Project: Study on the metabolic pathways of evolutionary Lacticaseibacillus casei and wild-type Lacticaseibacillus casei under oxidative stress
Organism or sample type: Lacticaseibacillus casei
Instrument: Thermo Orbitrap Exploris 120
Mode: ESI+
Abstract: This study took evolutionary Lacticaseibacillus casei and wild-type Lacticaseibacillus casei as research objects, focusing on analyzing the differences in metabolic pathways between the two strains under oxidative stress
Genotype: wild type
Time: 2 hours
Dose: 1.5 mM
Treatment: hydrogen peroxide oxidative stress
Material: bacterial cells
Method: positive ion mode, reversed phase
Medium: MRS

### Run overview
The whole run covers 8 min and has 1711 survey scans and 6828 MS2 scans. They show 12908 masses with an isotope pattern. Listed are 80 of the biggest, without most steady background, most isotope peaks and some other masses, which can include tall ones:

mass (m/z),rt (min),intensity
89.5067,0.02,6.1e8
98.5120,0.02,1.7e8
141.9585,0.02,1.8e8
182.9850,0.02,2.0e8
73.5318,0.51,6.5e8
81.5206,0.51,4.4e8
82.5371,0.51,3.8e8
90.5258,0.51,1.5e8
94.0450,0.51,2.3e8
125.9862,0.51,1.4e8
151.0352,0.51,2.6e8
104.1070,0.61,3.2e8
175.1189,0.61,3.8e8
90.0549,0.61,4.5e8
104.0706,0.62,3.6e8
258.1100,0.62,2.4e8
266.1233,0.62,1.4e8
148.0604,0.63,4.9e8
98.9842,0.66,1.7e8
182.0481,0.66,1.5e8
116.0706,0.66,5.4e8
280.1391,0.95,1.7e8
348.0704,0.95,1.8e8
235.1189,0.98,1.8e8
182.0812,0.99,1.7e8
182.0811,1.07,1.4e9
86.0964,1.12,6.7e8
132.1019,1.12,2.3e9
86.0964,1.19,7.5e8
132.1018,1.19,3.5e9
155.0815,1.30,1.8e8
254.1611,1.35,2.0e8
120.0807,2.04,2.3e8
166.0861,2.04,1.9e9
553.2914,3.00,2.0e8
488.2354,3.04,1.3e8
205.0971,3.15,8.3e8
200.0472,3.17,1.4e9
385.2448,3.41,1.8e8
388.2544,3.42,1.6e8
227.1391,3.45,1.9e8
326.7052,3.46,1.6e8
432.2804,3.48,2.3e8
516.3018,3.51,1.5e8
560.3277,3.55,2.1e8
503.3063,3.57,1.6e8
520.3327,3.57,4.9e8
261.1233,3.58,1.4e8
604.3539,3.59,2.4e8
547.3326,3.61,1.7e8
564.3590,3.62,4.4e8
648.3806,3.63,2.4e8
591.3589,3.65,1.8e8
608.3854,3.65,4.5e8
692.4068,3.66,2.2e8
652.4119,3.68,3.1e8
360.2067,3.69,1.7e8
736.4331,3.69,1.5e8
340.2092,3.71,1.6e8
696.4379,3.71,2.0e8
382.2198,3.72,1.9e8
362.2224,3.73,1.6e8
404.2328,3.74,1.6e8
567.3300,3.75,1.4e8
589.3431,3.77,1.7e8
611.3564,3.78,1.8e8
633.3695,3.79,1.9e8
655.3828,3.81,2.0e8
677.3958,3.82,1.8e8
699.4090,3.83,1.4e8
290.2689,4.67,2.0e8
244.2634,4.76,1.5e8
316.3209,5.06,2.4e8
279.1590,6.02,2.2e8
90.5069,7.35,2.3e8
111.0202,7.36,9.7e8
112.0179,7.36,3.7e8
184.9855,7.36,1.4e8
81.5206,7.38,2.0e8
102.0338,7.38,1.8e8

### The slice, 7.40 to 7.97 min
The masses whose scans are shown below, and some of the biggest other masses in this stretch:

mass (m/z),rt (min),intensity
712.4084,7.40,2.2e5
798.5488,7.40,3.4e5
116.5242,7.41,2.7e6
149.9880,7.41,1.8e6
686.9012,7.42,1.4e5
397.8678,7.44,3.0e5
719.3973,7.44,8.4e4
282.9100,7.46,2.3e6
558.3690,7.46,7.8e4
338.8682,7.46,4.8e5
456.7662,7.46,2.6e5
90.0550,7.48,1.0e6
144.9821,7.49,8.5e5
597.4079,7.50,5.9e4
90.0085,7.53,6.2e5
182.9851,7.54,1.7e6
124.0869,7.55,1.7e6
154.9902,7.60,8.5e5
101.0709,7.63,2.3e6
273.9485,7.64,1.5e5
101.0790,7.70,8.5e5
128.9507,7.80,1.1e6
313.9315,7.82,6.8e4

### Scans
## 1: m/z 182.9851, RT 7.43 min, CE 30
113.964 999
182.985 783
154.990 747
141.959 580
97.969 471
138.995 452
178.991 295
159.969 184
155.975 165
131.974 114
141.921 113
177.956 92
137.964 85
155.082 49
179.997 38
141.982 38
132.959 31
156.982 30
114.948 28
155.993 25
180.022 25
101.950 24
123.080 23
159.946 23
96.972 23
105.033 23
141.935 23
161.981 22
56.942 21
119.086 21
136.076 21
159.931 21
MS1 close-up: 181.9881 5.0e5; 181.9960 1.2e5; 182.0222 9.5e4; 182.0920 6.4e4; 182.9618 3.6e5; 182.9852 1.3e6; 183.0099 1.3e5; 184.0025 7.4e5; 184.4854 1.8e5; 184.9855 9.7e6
Likely inorganic or metal-containing ion.

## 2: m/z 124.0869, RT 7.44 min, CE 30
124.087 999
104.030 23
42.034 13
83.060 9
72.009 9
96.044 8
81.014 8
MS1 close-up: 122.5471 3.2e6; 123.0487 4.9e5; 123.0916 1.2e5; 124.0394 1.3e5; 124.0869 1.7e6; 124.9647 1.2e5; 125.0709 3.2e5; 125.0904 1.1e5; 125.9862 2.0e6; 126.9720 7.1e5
Ion formula C6H10N3+; adduct and structure open. A better scan would help confirm this.

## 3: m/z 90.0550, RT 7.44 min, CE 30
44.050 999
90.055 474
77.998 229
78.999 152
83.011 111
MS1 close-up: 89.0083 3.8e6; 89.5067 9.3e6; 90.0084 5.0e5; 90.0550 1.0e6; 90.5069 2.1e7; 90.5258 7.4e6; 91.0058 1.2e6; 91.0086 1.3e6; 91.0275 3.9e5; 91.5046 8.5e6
Likely formula C3H7NO2 ([M+H]+, ion C3H8NO2+). The spectrum may be mixed.
Assigned peaks: 44.050 = C2H6N+ (CH2O2 lost) | 90.055 = C3H8NO2+ (precursor)
Chance of each structure for C3H7NO2 [M+H]+: Alanine, CC(N)C(=O)O, p=11% | Ethyl carbamate, CCOC(N)=O, p=3% | something else, p=86%

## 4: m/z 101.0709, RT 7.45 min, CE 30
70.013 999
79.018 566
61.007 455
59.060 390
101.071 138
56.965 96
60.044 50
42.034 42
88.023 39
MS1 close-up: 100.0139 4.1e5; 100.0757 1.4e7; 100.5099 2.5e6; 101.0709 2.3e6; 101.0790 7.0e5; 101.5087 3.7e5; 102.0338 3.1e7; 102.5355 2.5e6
Ion formula C4H9N2O+; adduct and structure open. A better scan would help confirm this. Much of the strong signal is not assigned to this ion. The spectrum may be mixed.

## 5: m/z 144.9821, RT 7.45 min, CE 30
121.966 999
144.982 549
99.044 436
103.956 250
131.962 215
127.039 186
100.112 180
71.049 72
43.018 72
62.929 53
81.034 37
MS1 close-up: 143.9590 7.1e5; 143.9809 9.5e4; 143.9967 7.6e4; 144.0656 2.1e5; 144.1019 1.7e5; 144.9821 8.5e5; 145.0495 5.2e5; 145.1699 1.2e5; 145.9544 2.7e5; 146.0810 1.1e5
Likely inorganic or metal-containing ion.

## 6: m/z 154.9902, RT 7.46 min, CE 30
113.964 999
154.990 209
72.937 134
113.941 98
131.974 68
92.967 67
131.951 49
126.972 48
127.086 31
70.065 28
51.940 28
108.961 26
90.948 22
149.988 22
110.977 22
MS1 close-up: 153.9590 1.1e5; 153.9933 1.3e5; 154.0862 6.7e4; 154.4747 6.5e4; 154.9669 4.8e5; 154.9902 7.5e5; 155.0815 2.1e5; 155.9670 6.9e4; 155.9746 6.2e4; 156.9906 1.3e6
Likely inorganic or metal-containing ion.

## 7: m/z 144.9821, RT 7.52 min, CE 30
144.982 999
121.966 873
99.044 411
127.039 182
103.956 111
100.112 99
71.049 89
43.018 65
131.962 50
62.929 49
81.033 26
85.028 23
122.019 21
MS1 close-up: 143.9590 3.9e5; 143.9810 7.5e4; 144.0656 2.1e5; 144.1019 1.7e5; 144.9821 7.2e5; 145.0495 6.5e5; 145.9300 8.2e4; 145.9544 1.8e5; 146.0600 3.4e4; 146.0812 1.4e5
Likely inorganic or metal-containing ion.

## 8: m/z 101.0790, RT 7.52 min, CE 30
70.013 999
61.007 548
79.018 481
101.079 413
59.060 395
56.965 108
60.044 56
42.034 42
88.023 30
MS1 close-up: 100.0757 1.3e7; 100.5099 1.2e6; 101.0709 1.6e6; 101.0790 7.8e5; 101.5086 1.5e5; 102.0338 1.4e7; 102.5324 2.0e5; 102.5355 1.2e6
Best ion formula, uncertain: C5H10NO+. The selected precursor is its M+1 isotope peak. The spectrum may be mixed.

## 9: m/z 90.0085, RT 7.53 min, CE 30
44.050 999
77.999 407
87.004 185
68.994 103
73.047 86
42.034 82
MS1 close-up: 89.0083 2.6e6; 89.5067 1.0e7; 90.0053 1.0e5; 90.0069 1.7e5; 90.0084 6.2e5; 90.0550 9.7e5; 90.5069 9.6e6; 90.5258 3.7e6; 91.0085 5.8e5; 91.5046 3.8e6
Not annotated. The spectrum may be mixed.

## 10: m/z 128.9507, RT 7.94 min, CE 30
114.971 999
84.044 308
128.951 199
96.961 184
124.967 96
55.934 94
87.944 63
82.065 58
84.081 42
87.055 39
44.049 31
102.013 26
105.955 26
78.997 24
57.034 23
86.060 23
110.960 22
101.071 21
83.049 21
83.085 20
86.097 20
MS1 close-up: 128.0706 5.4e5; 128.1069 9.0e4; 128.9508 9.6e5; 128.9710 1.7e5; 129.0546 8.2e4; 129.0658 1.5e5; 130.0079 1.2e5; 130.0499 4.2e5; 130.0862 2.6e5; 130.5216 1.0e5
Likely iron adduct ion: FeC2H3NO2+.

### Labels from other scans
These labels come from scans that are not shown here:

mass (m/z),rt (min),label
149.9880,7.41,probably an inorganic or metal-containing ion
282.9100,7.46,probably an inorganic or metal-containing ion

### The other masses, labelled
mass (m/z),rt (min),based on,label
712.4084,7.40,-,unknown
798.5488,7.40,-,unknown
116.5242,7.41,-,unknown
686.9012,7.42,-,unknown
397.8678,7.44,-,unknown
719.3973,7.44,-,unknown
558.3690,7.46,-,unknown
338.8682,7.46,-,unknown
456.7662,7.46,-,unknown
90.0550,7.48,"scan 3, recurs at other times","probably C3H7NO2 [M+H]+ (the spectrum may be mixed) (perhaps background, or a peak's tail)"
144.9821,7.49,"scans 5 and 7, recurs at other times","probably an inorganic or metal-containing ion (perhaps background, or a peak's tail)"
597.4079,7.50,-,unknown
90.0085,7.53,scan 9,unknown
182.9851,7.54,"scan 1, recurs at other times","probably an inorganic or metal-containing ion (perhaps background, or a peak's tail)"
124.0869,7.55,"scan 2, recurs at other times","probably C6H10N3+ (perhaps background, or a peak's tail)"
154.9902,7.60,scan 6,probably an inorganic or metal-containing ion
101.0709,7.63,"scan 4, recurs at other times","probably C4H9N2O+ (the spectrum may be mixed) (perhaps background, or a peak's tail)"
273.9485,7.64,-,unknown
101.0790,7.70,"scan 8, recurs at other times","perhaps an isotope peak of C5H10NO+ (perhaps background, or a peak's tail)"
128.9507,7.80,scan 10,probably an iron adduct ion
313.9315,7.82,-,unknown